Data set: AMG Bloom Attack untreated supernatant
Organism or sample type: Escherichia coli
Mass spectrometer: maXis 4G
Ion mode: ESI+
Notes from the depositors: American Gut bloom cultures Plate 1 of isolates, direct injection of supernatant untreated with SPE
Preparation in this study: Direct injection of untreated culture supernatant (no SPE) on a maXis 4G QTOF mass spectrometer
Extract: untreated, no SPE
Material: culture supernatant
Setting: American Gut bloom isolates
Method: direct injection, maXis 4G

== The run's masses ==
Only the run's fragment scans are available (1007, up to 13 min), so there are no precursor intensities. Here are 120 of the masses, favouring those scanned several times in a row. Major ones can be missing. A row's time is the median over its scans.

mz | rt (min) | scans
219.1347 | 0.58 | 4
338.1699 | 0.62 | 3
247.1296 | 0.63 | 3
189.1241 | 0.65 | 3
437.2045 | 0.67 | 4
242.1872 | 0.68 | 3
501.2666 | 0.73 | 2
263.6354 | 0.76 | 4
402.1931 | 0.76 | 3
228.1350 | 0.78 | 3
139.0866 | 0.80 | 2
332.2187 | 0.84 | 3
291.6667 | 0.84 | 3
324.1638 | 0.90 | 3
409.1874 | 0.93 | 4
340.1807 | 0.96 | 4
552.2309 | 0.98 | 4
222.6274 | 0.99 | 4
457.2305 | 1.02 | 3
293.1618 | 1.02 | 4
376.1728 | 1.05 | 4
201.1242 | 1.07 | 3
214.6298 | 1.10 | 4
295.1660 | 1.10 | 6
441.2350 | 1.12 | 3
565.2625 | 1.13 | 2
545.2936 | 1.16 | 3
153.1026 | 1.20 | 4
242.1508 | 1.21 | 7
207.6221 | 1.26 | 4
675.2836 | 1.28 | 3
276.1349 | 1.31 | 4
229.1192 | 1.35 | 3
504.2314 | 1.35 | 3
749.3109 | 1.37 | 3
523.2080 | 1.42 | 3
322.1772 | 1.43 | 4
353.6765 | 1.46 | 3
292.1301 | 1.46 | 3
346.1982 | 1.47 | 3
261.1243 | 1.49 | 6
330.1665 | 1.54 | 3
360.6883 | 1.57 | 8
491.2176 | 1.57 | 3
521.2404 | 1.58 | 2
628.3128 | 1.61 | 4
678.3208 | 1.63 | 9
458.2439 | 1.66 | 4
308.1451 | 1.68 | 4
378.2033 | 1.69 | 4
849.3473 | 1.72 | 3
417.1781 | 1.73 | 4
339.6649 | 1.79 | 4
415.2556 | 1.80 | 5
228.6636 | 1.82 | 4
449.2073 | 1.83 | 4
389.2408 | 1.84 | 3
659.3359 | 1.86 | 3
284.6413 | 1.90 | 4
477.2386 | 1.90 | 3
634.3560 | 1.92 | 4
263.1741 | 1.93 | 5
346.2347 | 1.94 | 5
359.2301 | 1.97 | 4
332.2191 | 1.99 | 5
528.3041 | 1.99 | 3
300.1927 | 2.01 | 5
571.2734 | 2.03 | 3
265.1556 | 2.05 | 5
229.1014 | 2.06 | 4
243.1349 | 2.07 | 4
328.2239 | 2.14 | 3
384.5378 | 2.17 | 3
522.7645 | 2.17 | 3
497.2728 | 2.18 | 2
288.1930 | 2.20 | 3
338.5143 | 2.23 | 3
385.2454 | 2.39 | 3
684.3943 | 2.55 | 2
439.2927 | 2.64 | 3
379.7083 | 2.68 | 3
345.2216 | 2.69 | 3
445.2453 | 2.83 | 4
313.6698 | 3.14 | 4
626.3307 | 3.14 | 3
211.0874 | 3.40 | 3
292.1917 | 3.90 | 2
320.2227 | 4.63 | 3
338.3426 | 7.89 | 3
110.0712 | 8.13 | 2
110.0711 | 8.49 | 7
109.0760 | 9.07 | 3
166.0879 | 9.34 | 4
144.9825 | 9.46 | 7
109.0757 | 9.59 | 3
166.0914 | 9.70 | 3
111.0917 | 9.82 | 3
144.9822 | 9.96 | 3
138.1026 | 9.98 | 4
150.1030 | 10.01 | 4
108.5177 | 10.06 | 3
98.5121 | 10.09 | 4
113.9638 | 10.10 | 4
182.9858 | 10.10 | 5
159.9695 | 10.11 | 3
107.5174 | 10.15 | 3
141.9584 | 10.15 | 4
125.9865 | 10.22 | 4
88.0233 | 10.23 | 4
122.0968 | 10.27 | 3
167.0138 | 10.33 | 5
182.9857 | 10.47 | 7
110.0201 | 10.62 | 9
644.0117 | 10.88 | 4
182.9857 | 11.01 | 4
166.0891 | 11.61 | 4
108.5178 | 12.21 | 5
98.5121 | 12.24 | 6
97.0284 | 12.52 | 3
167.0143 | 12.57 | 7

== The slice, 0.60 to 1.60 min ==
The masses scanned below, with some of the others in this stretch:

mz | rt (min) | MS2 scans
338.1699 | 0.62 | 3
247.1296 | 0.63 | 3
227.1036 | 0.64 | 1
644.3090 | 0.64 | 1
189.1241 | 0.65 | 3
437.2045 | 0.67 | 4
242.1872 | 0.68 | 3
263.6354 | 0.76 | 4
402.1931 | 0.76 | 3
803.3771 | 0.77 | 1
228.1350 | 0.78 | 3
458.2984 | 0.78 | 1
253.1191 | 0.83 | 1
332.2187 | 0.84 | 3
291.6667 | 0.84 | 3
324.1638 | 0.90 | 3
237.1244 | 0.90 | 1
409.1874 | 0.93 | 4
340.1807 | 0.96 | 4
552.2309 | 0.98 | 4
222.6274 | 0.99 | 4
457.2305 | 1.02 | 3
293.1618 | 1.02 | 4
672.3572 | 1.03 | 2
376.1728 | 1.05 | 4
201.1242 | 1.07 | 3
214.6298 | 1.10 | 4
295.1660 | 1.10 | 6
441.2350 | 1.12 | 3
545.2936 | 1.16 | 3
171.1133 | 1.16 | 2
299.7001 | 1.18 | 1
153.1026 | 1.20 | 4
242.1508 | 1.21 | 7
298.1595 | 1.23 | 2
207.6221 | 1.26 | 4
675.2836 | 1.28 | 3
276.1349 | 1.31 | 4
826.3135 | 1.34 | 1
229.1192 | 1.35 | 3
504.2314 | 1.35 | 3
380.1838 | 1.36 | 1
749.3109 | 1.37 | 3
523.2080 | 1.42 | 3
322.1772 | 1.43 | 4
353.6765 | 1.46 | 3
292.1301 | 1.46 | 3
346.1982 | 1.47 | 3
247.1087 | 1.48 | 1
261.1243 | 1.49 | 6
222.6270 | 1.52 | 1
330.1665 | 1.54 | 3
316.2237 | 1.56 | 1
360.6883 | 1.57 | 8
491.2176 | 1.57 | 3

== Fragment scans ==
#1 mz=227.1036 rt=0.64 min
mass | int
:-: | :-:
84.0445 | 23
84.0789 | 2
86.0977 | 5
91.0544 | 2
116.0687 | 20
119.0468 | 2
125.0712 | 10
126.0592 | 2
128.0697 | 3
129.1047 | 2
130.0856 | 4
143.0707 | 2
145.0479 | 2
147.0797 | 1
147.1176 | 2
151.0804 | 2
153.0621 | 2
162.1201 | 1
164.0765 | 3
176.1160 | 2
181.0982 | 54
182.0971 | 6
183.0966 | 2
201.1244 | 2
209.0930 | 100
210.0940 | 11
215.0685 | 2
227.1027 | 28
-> Composition C10H15N2O4+; not identified further. Confidence 1.00. Likely class: Carboxylic acids and derivatives. May be an in-source fragment.
Fragment ions: 227.1027 = precursor | 209.0930 = C10H13N2O3+ | 181.0982 = C9H13N2O2+ | 130.0856 = C6H12NO2+ | 125.0712 = C6H9N2O+ | 84.0445 = C4H6NO+

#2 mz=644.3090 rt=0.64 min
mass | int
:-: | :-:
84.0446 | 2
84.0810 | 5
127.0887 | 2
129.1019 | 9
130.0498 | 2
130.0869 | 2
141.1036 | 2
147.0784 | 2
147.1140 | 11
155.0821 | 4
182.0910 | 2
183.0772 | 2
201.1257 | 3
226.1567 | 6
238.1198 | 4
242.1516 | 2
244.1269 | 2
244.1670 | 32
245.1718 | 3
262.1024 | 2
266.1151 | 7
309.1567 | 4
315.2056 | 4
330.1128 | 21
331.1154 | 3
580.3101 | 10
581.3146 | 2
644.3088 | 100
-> Best ion formula, uncertain: C27H46N7O9S+. Confidence 0.68.
Fragment ions: 244.1269 = C5H18N5O6+ | 238.1198 = C11H16N3O3+ | 183.0772 = C8H11N2O3+ | 155.0821 = C7H11N2O2+ | 147.1140 = C6H15N2O2+ | 130.0869 = C6H12NO2+ | 130.0498 = C5H8NO3+ | 129.1019 = C6H13N2O+ | 84.0810 = C5H10N+ | 84.0446 = C4H6NO+

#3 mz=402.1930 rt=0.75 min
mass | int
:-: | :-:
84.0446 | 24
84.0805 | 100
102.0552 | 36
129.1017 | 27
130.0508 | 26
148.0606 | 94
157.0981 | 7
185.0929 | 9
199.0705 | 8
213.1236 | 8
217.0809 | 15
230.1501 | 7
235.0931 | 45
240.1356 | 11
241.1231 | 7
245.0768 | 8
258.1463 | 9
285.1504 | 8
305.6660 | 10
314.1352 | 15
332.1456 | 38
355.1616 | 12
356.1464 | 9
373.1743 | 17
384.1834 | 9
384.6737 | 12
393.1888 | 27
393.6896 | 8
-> Fragments with one fitting formula: 130.0508 C5H8NO3+, 102.0552 C4H8NO2+, 84.0805 C5H10N+, 84.0446 C4H6NO+. Possible markers: 84.0805 (lysine or pipecolate immonium), 84.0446 (glutamate or glutamine fragment).

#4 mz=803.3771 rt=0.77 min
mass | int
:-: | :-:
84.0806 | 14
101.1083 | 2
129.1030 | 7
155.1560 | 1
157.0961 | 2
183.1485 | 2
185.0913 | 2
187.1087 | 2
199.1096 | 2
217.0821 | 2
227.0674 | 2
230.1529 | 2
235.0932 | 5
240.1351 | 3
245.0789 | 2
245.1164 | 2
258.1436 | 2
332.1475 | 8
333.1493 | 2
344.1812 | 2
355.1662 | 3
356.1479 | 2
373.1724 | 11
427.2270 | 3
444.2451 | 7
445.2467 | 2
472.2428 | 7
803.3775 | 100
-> Fragments with one fitting formula: 129.1030 C6H13N2O+, 101.1083 C5H13N2+, 84.0806 C5H10N+. Possible markers: 84.0806 (lysine or pipecolate immonium).

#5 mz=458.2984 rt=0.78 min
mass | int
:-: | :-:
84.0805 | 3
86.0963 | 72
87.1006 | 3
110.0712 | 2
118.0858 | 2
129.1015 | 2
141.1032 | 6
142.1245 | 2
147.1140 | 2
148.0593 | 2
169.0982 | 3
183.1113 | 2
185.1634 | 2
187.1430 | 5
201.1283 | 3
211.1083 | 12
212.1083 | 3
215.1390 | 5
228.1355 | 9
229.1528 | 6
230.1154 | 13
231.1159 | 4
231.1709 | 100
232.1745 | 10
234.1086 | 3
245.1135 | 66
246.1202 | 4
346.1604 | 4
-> C21H40N5O6+; most likely C21H39N5O6 as [M+H]+. No structure assigned. Confidence 0.85.
Fragment ions: 245.1135 = C10H17N2O5+ | 231.1709 = C11H23N2O3+ | 228.1355 = C10H18N3O3+ | 215.1390 = C10H19N2O3+ | 211.1083 = C10H15N2O3+ | 141.1032 = C7H13N2O+ | 86.0963 = C5H12N+

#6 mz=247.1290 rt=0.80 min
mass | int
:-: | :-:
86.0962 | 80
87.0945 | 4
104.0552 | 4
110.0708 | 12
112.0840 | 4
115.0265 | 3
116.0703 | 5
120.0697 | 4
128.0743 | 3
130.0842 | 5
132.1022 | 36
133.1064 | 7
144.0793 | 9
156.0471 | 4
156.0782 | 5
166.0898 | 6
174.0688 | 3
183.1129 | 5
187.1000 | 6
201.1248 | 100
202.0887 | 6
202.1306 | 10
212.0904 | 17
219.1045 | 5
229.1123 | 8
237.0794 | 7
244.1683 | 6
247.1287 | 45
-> [M+H]+ of C10H18N2O5; a weak lead is aspartylleucine, CC(C)CC(NC(=O)C(N)CC(=O)O)C(=O)O or something close to it. Confidence 0.54. Likely class: Carboxylic acids and derivatives. A better scan would help confirm this.
Fragment ions: 247.1287 = precursor | 201.1248 = C9H17N2O3+ | 183.1129 = C9H15N2O2+ | 132.1022 = C6H14NO2+ | 116.0703 = C5H10NO2+ | 86.0962 = C5H12N+

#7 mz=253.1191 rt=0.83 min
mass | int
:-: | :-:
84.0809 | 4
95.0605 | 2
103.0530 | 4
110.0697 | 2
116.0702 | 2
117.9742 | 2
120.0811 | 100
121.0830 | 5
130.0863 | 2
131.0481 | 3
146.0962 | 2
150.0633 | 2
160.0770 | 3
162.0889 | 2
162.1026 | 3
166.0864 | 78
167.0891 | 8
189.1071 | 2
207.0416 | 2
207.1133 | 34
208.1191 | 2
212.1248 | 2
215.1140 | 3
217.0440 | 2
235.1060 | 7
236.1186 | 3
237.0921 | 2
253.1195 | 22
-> Level 3: C12H16N2O4 | [M+H]+ | Ser-phe or isomer | NC(CO)C(=O)NC(Cc1ccccc1)C(=O)O. Compound class: Carboxylic acids and derivatives.
Fragment ions: 253.1195 = precursor | 207.1133 = C11H15N2O2+ | 166.0864 = C9H12NO2+ | 130.0863 = C6H12NO2+ | 120.0811 = C8H10N+ | 84.0809 = C5H10N+

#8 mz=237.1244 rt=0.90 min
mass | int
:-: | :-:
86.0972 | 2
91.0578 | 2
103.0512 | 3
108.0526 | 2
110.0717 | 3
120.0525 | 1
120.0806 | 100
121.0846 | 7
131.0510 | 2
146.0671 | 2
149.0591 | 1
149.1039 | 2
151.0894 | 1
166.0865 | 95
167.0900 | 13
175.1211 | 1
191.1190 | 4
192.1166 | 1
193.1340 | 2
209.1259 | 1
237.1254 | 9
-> C12H17N2O3+; most likely C12H16N2O3 as [M+H]+. No structure assigned. Confidence 0.99. Likely class: Carboxylic acids and derivatives.
Structure candidates for C12H16N2O3 [M+H]+, most likely first: Ala-phe, CC(N)C(=O)NC(Cc1ccccc1)C(=O)O (0.30) | not listed (0.70)
Fragment ions: 237.1254 = precursor | 166.0865 = C9H12NO2+ | 120.0806 = C8H10N+

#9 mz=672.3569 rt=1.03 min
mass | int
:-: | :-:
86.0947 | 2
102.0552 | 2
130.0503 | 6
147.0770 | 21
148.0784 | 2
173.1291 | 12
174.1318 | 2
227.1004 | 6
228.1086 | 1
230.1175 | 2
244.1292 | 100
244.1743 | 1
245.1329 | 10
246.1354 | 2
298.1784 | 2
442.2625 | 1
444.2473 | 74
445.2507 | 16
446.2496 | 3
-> C29H50N7O11+; most likely C29H49N7O11 as [M+H]+. No structure assigned. Confidence 0.90.
Fragment ions: 244.1292 = C10H18N3O4+ | 173.1291 = C8H17N2O2+ | 147.0770 = C5H11N2O3+ | 130.0503 = C5H8NO3+

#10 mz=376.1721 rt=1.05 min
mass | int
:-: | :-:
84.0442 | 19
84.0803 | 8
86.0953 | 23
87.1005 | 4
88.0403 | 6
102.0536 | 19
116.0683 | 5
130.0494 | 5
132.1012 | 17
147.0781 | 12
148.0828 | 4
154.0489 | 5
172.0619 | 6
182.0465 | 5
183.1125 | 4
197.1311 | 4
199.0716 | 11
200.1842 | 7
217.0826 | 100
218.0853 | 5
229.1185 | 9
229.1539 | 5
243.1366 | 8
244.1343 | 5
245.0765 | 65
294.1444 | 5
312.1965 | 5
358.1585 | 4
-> C15H26N3O8+; most likely C15H25N3O8 as [M+H]+. No structure assigned. Confidence 0.95. Likely class: Polypeptides.
Structure candidates for C15H25N3O8 [M+H]+, most likely first: Asp-Glu-Leu, CC(C)CC(NC(=O)C(CCC(=O)O)NC(=O)C(N)CC(=O)O)C(=O)O (0.10) | Asp-Glu-Ile, CCC(C)C(NC(=O)C(CCC(=O)O)NC(=O)C(N)CC(=O)O)C(=O)O (0.07) | Glu-Asp-Ile, CCC(C)C(NC(=O)C(CC(=O)O)NC(=O)C(N)CCC(=O)O)C(=O)O (0.04) | not listed (0.79)
Fragment ions: 294.1444 = C14H20N3O4+ | 245.0765 = C9H13N2O6+ | 229.1539 = C11H21N2O3+ | 229.1185 = C10H17N2O4+ | 217.0826 = C8H13N2O5+ | 199.0716 = C8H11N2O4+ | 183.1125 = C9H15N2O2+ | 132.1012 = C6H14NO2+ | 130.0494 = C5H8NO3+ | 88.0403 = C3H6NO2+ | 84.0803 = C5H10N+ | 84.0442 = C4H6NO+

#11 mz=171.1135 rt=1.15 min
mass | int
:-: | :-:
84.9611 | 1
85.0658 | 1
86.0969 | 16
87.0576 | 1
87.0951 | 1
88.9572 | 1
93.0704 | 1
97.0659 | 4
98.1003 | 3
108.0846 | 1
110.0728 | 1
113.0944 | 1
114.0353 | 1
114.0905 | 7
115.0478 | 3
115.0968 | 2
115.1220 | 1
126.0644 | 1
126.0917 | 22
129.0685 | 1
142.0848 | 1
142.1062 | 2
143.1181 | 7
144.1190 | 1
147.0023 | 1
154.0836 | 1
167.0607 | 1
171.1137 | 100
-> C8H15N2O2+; most likely C8H14N2O2 as [M+H]+. No structure assigned. Confidence 0.96. Likely class: Carboxylic acids and derivatives.
Structure candidates for C8H14N2O2 [M+H]+, most likely first: 3-(2-methylpropyl)piperazine-2,5-dione, CC(C)CC1NC(=O)CNC1=O (0.35) | CCC(C)C1NC(=O)CNC1=O (0.15) | not listed (0.50)
Fragment ions: 171.1137 = precursor | 143.1181 = C7H15N2O+ | 126.0917 = C7H12NO+ | 114.0905 = C6H12NO+ | 97.0659 = C6H9O+ | 93.0704 = C7H9+ | 86.0969 = C5H12N+

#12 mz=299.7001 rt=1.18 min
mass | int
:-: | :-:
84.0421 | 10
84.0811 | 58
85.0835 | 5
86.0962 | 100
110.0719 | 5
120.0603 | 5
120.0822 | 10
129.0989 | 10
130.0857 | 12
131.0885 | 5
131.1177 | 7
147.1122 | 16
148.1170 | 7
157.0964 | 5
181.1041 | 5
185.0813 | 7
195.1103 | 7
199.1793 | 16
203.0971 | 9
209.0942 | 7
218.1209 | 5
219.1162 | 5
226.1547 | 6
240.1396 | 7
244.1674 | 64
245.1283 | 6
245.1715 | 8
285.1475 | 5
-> Fragments with one fitting formula: 86.0962 C5H12N+, 84.0811 C5H10N+. Possible markers: 86.0962 (leucine or isoleucine immonium), 84.0811 (lysine or pipecolate immonium).

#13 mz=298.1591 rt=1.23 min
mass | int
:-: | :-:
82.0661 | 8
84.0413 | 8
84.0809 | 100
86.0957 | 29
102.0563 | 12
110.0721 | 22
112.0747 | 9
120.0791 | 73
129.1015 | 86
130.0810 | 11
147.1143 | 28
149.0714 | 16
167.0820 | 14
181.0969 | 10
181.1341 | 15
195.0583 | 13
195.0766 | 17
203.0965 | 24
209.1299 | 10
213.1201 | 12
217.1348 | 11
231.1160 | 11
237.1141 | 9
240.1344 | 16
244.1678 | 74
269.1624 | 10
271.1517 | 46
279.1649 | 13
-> Fragments with one fitting formula: 86.0957 C5H12N+, 84.0809 C5H10N+, 82.0661 C5H8N+. Possible markers: 86.0957 (leucine or isoleucine immonium), 84.0809 (lysine or pipecolate immonium).

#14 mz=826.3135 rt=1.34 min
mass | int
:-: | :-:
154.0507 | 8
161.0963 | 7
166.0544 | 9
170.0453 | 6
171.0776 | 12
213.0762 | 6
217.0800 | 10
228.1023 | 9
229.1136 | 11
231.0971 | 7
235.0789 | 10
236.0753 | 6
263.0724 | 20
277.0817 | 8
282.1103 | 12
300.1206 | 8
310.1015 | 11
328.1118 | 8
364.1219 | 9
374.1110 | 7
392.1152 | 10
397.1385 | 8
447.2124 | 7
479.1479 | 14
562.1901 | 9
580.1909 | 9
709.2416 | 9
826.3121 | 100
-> Fragments with one fitting formula: 154.0507 C7H8NO3+.

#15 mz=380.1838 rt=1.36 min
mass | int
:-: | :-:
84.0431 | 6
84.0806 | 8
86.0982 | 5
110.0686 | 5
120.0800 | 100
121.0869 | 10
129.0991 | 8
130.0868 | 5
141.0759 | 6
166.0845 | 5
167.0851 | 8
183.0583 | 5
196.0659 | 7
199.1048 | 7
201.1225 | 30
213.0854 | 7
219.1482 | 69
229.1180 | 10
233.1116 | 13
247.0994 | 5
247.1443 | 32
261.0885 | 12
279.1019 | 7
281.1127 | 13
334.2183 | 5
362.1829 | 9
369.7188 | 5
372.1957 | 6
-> C18H26N3O6+; most likely C18H25N3O6 as [M+H]+. No structure assigned. Confidence 0.95. Likely class: Polypeptides.
Structure candidates for C18H25N3O6 [M+H]+, most likely first: Phe-Val-Asp, CC(C)C(NC(=O)C(N)Cc1ccccc1)C(=O)NC(CC(=O)O)C(=O)O (0.19) | not listed (0.81)
Fragment ions: 281.1127 = C13H17N2O5+ | 261.0885 = C13H13N2O4+ | 247.1443 = C14H19N2O2+ | 229.1180 = C10H17N2O4+ | 219.1482 = C13H19N2O+ | 201.1225 = C9H17N2O3+ | 167.0851 = C13H11+ | 130.0868 = C6H12NO2+ | 121.0869 = C5H13O3+ | 120.0800 = C8H10N+ | 84.0806 = C5H10N+

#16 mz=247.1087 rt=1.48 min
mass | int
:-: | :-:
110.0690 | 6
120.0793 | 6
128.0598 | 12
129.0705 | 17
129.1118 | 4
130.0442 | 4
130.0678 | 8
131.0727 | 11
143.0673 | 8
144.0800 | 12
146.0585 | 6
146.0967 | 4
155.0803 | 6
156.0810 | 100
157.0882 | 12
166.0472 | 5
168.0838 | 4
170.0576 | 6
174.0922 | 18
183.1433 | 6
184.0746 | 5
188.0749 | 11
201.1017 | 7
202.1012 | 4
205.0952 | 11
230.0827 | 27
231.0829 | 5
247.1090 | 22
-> C13H15N2O3+; most likely C13H14N2O3 as [M+H]+. No structure assigned. Confidence 0.93.
Structure candidates for C13H14N2O3 [M+H]+, most likely first: O=C(O)C1Cc2c([nH]c3ccccc23)C(CO)N1 (0.50) | O=C(O)C1Cc2c([nH]c3ccccc23)CN1CO (0.04) | N-Acetyltryptophan, CC(=O)NC(Cc1c[nH]c2ccccc12)C(=O)O (0.03) | not listed (0.43)
Fragment ions: 247.1090 = precursor | 230.0827 = C13H12NO3+ | 201.1017 = C12H13N2O+ | 174.0922 = C11H12NO+ | 157.0882 = C11H11N+• | 156.0810 = C11H10N+ | 146.0967 = C10H12N+ | 144.0800 = C10H10N+ | 131.0727 = C9H9N+• | 129.0705 = C10H9+

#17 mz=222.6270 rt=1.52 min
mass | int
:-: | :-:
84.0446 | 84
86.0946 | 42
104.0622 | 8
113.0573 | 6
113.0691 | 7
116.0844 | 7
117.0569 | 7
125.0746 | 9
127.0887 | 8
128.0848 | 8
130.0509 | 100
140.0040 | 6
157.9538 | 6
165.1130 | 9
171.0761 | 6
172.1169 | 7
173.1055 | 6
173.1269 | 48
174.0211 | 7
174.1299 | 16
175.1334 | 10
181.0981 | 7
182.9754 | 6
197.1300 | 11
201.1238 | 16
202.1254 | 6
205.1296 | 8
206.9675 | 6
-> No annotation.

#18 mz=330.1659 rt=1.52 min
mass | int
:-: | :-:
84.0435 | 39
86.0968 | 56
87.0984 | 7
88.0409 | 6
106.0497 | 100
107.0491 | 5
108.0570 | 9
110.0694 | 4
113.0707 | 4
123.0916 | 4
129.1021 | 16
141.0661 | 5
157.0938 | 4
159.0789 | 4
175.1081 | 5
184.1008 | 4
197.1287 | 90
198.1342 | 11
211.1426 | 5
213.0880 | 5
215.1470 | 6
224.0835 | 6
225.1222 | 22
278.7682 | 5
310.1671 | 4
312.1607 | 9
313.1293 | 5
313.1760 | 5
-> Composition C14H24N3O6+; not identified further. Confidence 1.00. Likely class: Carboxylic acids and derivatives.
Structure candidates, most likely first: Glu-Leu-Ser, CC(C)CC(NC(=O)C(N)CCC(=O)O)C(=O)NC(CO)C(=O)O as [M+H-H2O]+ (0.12) | CC(C)CC(NC(=O)C1CCC(=O)N1)C(=O)NC(CO)C(=O)O as [M+H]+ (in silico) (0.07) | Glu-Ile-Ser, CCC(C)C(NC(=O)C(N)CCC(=O)O)C(=O)NC(CO)C(=O)O as [M+H-H2O]+ (0.04) | not listed (0.77)
Fragment ions: 213.0880 = C9H13N2O4+ | 197.1287 = C10H17N2O2+ | 175.1081 = C7H15N2O3+ | 141.0661 = C6H9N2O2+ | 129.1021 = C6H13N2O+ | 123.0916 = C7H11N2+ | 113.0707 = C5H9N2O+ | 107.0491 = C7H7O+ | 106.0497 = C3H8NO3+ | 86.0968 = C5H12N+ | 84.0435 = C4H6NO+

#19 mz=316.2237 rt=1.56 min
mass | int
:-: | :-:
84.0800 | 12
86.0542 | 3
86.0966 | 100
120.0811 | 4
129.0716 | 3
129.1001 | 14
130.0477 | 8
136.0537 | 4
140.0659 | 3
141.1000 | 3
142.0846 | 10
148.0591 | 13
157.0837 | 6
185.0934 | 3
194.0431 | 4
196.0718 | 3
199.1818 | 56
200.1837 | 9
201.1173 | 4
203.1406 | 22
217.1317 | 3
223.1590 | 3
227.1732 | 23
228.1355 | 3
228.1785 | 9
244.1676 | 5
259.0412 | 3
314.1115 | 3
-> C15H30N3O4+; most likely C15H29N3O4 as [M+H]+. No structure assigned. Confidence 0.82.
Structure candidates for C15H29N3O4 [M+H]+, most likely first: Leu-Leu-Ala, CC(C)CC(N)C(=O)NC(CC(C)C)C(=O)NC(C)C(=O)O (0.15) | Ile-Ile-Ala, CCC(C)C(N)C(=O)NC(C(=O)NC(C)C(=O)O)C(C)CC (0.09) | Leu-Ala-Leu, CC(C)CC(N)C(=O)NC(C)C(=O)NC(CC(C)C)C(=O)O (0.09) | Ile-Leu-Ala, CCC(C)C(N)C(=O)NC(CC(C)C)C(=O)NC(C)C(=O)O (0.07) | Leu-Ile-Ala, CCC(C)C(NC(=O)C(N)CC(C)C)C(=O)NC(C)C(=O)O (0.06) | not listed (0.54)
Fragment ions: 203.1406 = C9H19N2O3+ | 199.1818 = C11H23N2O+ | 120.0811 = C8H10N+ | 86.0966 = C5H12N+ | 84.0800 = C5H10N+

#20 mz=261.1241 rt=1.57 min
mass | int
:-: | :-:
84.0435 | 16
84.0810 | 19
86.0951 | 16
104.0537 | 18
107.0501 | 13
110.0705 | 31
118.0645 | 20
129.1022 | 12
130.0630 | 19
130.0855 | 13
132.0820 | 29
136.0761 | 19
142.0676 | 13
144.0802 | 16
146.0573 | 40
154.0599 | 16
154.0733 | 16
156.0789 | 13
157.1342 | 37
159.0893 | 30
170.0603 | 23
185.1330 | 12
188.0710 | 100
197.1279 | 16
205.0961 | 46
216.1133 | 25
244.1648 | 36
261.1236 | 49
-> Composition C14H17N2O3+; not identified further. May be an in-source fragment. Confidence 0.99.
Fragment ions: 261.1236 = precursor | 205.0961 = C11H13N2O2+ | 188.0710 = C11H10NO2+ | 170.0603 = C11H8NO+ | 154.0733 = C7H10N2O2+• | 144.0802 = C10H10N+ | 136.0761 = C8H10NO+ | 130.0855 = C6H12NO2+ | 129.1022 = C6H13N2O+ | 118.0645 = C8H8N+ | 107.0501 = C7H7O+ | 84.0810 = C5H10N+ | 84.0435 = C4H6NO+

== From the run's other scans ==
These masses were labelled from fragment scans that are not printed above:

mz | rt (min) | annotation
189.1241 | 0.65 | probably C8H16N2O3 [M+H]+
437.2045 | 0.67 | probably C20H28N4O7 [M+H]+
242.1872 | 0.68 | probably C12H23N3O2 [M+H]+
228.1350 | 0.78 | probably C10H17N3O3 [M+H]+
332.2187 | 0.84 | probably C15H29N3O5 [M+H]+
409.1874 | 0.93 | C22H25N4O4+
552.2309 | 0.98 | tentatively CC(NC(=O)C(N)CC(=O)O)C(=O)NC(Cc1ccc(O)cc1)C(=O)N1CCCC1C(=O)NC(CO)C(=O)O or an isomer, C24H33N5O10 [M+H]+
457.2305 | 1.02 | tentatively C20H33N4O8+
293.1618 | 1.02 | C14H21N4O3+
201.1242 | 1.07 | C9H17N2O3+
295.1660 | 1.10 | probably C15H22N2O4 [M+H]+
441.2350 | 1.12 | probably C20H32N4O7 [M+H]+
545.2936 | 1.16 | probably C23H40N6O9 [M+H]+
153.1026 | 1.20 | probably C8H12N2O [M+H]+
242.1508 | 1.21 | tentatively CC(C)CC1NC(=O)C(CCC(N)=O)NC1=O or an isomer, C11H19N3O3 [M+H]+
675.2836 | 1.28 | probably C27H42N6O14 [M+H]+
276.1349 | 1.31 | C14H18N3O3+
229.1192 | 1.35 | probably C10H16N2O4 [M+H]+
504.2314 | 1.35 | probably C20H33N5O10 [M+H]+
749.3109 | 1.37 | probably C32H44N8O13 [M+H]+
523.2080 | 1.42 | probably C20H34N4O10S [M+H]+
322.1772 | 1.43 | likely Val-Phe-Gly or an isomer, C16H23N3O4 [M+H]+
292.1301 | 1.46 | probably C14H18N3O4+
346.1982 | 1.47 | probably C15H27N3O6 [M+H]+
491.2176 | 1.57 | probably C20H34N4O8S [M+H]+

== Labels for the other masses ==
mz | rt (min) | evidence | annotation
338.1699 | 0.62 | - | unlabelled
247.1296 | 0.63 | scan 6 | tentatively aspartylleucine or an isomer, C10H18N2O5 [M+H]+
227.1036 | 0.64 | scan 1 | C10H15N2O4+
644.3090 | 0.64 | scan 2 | tentatively C27H46N7O9S+
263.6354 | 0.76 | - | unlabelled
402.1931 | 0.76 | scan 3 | unlabelled
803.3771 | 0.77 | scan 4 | unlabelled
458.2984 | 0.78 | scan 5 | probably C21H39N5O6 [M+H]+
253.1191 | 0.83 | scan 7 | tentatively Ser-phe or an isomer, C12H16N2O4 [M+H]+
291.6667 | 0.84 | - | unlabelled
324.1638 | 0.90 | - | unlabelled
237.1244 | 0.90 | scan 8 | probably C12H16N2O3 [M+H]+
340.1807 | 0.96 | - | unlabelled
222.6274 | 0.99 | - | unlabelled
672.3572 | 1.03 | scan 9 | probably C29H49N7O11 [M+H]+
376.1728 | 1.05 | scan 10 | probably C15H25N3O8 [M+H]+
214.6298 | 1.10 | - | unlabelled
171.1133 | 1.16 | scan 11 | probably C8H14N2O2 [M+H]+
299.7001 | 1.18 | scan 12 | unlabelled
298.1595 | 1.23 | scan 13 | unlabelled
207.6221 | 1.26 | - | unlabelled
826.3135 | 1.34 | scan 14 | unlabelled
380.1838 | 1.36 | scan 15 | probably C18H25N3O6 [M+H]+
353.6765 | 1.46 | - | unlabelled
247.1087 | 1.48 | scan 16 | probably C13H14N2O3 [M+H]+
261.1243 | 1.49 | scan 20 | C14H17N2O3+
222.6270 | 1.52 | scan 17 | unlabelled
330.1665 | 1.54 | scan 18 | C14H24N3O6+
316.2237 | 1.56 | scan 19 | probably C15H29N3O4 [M+H]+
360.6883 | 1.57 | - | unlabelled